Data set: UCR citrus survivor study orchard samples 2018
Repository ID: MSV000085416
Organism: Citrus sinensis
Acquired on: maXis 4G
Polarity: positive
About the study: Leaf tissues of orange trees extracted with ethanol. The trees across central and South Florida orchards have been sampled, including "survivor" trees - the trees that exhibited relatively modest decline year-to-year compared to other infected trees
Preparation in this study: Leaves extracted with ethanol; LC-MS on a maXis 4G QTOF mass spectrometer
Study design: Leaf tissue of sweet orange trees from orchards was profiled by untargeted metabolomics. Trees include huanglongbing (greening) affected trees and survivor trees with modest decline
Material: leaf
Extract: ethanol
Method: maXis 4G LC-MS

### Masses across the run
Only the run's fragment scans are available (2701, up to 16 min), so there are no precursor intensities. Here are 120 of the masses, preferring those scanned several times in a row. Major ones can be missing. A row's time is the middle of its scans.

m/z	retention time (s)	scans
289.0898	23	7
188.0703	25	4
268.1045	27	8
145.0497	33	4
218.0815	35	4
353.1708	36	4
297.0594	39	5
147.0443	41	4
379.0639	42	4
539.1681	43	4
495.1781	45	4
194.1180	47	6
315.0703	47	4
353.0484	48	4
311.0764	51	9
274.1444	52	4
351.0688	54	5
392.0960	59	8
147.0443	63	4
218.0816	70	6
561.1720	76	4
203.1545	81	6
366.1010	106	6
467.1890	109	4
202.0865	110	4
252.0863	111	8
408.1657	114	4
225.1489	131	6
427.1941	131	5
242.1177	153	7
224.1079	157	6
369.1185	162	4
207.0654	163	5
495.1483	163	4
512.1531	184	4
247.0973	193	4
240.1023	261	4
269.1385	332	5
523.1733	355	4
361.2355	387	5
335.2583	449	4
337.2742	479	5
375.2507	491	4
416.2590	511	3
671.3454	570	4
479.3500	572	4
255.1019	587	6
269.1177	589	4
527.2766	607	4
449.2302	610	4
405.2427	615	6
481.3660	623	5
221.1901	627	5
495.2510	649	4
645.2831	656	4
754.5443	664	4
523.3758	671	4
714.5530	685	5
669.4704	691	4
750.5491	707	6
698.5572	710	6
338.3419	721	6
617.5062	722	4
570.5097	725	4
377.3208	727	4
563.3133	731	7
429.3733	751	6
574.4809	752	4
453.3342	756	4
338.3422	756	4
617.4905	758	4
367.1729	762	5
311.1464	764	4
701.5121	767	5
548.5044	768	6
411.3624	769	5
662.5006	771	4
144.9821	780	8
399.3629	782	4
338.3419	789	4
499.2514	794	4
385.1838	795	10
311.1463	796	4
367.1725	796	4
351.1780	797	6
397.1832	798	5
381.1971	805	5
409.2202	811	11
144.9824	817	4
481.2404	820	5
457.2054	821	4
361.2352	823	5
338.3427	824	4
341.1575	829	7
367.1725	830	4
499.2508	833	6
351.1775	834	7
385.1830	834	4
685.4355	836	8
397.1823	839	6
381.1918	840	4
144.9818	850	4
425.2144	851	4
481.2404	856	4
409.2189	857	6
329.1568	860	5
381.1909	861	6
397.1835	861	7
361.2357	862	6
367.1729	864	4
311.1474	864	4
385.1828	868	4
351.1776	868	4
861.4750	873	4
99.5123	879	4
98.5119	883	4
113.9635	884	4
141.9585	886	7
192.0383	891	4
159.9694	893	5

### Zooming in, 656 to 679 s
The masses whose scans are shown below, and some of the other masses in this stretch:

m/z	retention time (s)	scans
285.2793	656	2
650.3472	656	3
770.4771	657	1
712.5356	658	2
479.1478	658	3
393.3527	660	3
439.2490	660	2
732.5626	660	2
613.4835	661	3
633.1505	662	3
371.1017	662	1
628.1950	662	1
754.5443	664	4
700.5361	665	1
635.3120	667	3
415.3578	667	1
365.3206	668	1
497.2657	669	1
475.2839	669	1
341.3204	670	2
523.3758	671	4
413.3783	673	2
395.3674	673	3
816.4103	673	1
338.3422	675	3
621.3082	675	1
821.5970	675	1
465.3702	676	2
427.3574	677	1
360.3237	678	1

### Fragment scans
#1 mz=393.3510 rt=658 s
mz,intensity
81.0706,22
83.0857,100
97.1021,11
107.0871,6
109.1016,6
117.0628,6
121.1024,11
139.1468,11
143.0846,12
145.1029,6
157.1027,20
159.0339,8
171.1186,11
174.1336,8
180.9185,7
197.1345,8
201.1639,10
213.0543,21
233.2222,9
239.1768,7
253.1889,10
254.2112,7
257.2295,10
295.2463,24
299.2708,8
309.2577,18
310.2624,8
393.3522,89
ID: Best ion formula, uncertain: C29H45+. This scan alone may not settle the call. Estimated probability 0.80.
Possible structures (probability):
7alpha-Hydroxystigmasterol, CCC(C=CC(C)C1CCC2C3C(O)C=C4CC(O)CCC4(C)C3CCC12C)C(C)C as [M+H-2H2O]+ 0.06
CCC(C=CC(C)C1CCC2C3C=CC4=CC=CCC4(C)C3CCC12C)C(C)C as [M+H]+ 0.04
CCC(C=CC(C)C1CCC2C3CC=C4CC(O)CC(O)C4(C)C3CCC12C)C(C)C as [M+H-2H2O]+ 0.04
something else 0.86

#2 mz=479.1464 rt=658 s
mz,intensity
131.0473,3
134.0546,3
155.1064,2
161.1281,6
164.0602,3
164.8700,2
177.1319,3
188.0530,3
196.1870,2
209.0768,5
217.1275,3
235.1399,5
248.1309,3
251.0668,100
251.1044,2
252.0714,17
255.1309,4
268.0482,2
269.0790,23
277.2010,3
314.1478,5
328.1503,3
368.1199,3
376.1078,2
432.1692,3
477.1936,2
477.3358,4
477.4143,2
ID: Ion formula C28H24NaO6+; adduct and structure open. This scan alone may not settle the call. Estimated probability 0.94.

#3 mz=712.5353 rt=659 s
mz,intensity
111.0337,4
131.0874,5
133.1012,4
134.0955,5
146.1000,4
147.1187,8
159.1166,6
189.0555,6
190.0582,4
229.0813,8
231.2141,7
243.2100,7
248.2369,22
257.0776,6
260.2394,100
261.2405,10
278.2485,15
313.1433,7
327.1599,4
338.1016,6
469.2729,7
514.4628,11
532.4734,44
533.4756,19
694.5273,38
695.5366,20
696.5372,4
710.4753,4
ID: Mass differences fit C6H12O6 to 532.4734. Ion formula C40H74NO9+; adduct and structure open. Estimated probability 1.00. Class: Sphingolipids.

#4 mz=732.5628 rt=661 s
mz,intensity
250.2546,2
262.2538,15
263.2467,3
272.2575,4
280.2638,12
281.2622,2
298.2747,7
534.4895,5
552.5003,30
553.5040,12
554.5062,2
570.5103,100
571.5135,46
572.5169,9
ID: Likely formula C40H77NO10 ([M+H]+, ion C40H78NO10+). Estimated probability 0.97. Class: Sphingolipids.

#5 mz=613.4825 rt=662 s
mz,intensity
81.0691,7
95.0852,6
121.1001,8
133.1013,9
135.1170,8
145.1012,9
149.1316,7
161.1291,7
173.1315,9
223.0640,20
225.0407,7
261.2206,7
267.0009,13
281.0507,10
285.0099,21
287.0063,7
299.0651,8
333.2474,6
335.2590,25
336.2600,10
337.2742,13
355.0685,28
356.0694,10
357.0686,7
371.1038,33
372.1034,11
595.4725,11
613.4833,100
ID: Mass differences fit H2O to 595.4725. Low-mass fragments fit 145.1012 C11H13+, 135.1170 C10H15+, 133.1013 C10H13+, 95.0852 C7H11+, 81.0691 C6H9+.

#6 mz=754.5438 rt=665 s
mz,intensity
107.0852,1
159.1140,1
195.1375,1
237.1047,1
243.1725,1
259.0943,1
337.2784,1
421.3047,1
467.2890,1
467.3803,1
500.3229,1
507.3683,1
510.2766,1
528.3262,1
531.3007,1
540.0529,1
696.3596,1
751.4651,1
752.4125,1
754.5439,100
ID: Appears at about the same time as scan 4, and together they fit one molecule, C40H77NO10, as [M+H]+ there and [M+Na]+ here. A weak lead: HexCer 34:1;O4, C40H77NO10, [M+Na]+. This scan alone may not settle the call. Estimated probability 0.68.

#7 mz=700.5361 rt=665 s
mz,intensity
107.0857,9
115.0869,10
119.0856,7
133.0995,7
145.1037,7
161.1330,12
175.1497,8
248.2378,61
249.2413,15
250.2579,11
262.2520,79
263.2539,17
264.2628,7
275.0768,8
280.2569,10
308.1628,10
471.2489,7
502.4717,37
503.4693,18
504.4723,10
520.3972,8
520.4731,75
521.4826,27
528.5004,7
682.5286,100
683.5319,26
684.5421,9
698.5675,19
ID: Mass differences fit C6H12O6 to 520.4731. Likely the lipid HexCer 33:2;O3 (C39H73NO9, [M+H]+). Estimated probability 0.84.

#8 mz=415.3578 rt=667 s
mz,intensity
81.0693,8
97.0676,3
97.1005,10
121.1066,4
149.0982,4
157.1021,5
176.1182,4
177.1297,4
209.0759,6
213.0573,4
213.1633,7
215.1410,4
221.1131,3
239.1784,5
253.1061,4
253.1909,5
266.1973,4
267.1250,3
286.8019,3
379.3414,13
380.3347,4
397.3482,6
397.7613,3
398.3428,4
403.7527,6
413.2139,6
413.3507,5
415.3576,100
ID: Mass differences fit H2O to 397.3482. Best ion formula, uncertain: C28H47O2+.

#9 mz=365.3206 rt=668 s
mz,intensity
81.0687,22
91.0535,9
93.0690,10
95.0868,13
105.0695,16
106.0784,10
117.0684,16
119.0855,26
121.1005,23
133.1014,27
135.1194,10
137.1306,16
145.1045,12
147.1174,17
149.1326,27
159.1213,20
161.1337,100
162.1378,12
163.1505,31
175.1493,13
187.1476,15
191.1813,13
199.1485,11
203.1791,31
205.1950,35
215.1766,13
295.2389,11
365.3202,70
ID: Low-mass fragments fit 149.1326 C11H17+, 147.1174 C11H15+, 133.1014 C10H13+, 121.1005 C9H13+, 119.0855 C9H11+.

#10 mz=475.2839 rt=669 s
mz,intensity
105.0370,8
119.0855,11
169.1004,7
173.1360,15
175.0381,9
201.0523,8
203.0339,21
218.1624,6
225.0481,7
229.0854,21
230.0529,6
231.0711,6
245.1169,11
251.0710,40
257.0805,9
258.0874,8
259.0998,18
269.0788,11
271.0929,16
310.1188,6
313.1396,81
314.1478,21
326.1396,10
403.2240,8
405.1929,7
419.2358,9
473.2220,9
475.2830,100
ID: Low-mass fragments fit 169.1004 C13H13+, 119.0855 C9H11+. Ranked ion formulas (unconfirmed): C23H43N2O6S+, score 0.34.

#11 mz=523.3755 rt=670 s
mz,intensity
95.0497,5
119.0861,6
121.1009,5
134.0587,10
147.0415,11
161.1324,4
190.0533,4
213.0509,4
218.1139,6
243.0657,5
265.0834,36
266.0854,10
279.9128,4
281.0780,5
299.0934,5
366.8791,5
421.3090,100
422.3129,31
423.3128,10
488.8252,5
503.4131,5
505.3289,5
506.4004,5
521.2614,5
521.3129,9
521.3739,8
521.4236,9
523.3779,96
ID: Best ion formula, uncertain: C32H52NaO4+. Estimated probability 0.84.

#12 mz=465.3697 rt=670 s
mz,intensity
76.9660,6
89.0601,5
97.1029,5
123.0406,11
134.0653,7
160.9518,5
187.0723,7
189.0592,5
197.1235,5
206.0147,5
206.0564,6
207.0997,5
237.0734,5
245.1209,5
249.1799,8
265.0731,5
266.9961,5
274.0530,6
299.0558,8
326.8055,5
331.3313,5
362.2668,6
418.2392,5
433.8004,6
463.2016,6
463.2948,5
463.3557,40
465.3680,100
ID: Best ion formula, uncertain: C30H50NaO2+. This ion alone may not settle the call.

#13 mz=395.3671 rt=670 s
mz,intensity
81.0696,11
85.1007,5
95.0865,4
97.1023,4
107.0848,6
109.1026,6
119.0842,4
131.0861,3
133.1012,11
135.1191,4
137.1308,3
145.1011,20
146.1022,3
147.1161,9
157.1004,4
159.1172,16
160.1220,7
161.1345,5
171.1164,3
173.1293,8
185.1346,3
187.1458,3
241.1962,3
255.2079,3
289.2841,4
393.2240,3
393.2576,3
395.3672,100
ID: Best ion formula, uncertain: C29H47+. Estimated probability 0.88. Class: Steroids and steroid derivatives.
Possible structures (probability):
Ikshusterol, CCC(CCC(C)C1CCC2C3C(O)C=C4CC(O)CCC4(C)C3CCC12C)C(C)C as [M+H-2H2O]+ 0.19
Stigmast-4-ene-3,6-diol, CCC(CCC(C)C1CCC2C3CC(O)C4=CC(O)CCC4(C)C3CCC12C)C(C)C as [M+H-2H2O]+ 0.04
CCC(CCC(C)C1CCC2C3C=CC4=CC=CCC4(C)C3CCC12C)C(C)C as [M+H]+ 0.04
something else 0.73

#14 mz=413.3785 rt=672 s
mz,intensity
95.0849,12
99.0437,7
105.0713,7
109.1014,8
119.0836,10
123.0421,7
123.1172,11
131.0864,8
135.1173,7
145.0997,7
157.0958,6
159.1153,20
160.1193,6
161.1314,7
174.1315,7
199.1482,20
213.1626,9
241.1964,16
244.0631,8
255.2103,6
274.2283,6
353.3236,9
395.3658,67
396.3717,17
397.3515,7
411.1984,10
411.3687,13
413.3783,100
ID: Ion formula C29H49O+; adduct and structure open. Estimated probability 1.00. Class: Steroids and steroid derivatives.
Possible structures for C29H48O [M+H]+ (probability):
24-Methylenelophenol, C=C(CCC(C)C1CCC2C3=CCC4C(C)C(O)CCC4(C)C3CCC21C)C(C)C 0.13
C=C(C)C(C)CCC(C)C1CCC2C3=C(CCC21C)C1(C)CCC(O)C(C)C1CC3 0.04
something else 0.83

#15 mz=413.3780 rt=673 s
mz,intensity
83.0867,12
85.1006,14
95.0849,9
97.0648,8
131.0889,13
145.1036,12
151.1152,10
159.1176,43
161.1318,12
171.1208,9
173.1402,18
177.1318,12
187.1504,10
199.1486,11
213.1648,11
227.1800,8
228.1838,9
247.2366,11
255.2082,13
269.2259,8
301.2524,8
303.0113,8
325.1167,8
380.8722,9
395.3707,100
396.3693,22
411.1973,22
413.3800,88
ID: Best ion formula, uncertain: C29H49O+.

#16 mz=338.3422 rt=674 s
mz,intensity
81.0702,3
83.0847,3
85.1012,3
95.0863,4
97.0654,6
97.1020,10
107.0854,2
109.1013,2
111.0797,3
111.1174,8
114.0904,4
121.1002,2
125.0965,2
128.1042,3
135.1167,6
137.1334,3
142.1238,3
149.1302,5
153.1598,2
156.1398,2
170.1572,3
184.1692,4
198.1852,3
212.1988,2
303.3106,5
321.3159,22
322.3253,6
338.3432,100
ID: Likely formula C22H43NO ([M+H]+, ion C22H44NO+). Estimated probability 0.95. Class: Fatty Acyls.

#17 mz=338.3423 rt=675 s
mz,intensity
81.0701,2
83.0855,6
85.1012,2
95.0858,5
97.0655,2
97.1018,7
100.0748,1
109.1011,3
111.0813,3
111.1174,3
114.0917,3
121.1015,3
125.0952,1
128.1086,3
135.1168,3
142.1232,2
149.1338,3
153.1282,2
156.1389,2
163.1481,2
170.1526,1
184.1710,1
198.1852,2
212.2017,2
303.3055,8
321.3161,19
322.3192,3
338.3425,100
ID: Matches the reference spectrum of FA 22:1 amide: C22H43NO, ion [M+H]+. Compound class: fatty acid amide.

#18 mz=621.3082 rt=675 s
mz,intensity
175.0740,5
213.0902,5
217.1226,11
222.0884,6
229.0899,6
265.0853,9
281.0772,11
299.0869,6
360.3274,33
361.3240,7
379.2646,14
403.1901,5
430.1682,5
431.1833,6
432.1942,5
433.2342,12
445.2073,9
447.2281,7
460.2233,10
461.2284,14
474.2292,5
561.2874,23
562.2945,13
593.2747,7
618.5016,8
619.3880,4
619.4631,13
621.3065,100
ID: Mass differences fit C2H4 to 593.2747, C2H4O2 to 561.2874. Best ion formula, uncertain: C37H41N4O5+. Estimated probability 0.58.
Possible structures for C37H40N4O5 [M+H]+ (probability):
C=Cc1c(C)c2cc3nc(c4c5[nH]c(cc6nc(cc1[nH]2)C(C)=C6CC)c(C)c5C(=C)C4(O)C(=O)OC)C(CCC(=O)OCC)C3 0.14
something else 0.86

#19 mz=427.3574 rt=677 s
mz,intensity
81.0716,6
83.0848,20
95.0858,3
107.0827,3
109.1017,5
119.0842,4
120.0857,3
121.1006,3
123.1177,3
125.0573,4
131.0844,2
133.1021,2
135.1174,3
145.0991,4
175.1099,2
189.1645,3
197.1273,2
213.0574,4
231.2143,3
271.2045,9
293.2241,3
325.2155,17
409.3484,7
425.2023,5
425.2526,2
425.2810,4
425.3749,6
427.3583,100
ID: Ion formula C29H47O2+; adduct and structure open.

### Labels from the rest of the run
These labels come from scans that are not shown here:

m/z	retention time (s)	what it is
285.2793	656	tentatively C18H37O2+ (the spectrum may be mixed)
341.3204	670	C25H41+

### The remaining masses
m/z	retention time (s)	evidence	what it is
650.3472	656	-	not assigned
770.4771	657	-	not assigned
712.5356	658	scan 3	C40H74NO9+
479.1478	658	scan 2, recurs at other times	probably C28H24NaO6+ (perhaps background, or a peak's tail)
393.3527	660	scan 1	tentatively C29H45+
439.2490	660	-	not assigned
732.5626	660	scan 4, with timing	probably [M+H]+ of the molecule that gives 754.5443 (tentatively HexCer 34:1;O4)
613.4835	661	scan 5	not assigned
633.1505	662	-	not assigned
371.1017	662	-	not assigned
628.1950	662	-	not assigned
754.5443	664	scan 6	tentatively HexCer 34:1;O4, C40H77NO10 [M+Na]+
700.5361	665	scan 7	likely HexCer 33:2;O3, C39H73NO9 [M+H]+
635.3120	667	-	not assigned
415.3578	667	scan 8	tentatively C28H47O2+
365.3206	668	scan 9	not assigned
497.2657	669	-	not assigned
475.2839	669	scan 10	not assigned
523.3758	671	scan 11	tentatively C32H52NaO4+
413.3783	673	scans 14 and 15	C29H49O+
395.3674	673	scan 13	tentatively C29H47+
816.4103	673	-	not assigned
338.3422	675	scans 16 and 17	putatively FA 22:1 amide, C22H43NO [M+H]+, usually a lab contaminant
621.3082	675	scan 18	tentatively C37H41N4O5+
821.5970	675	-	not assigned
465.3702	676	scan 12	tentatively C30H50NaO2+
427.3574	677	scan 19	probably C29H47O2+
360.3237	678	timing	probably [M+Na]+ of the molecule that gives 338.3422 (putatively FA 22:1 amide), usually a lab contaminant

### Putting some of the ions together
- At 664 s, 2 masses probably come from one molecule, tentatively HexCer 34:1;O4 (C40H77NO10): 754.5443 [M+Na]+ and 732.5626 [M+H]+.
- At 675 s, 2 masses probably come from one molecule, putatively FA 22:1 amide (C22H43NO), usually a lab contaminant: 338.3422 [M+H]+ and 360.3237 [M+Na]+.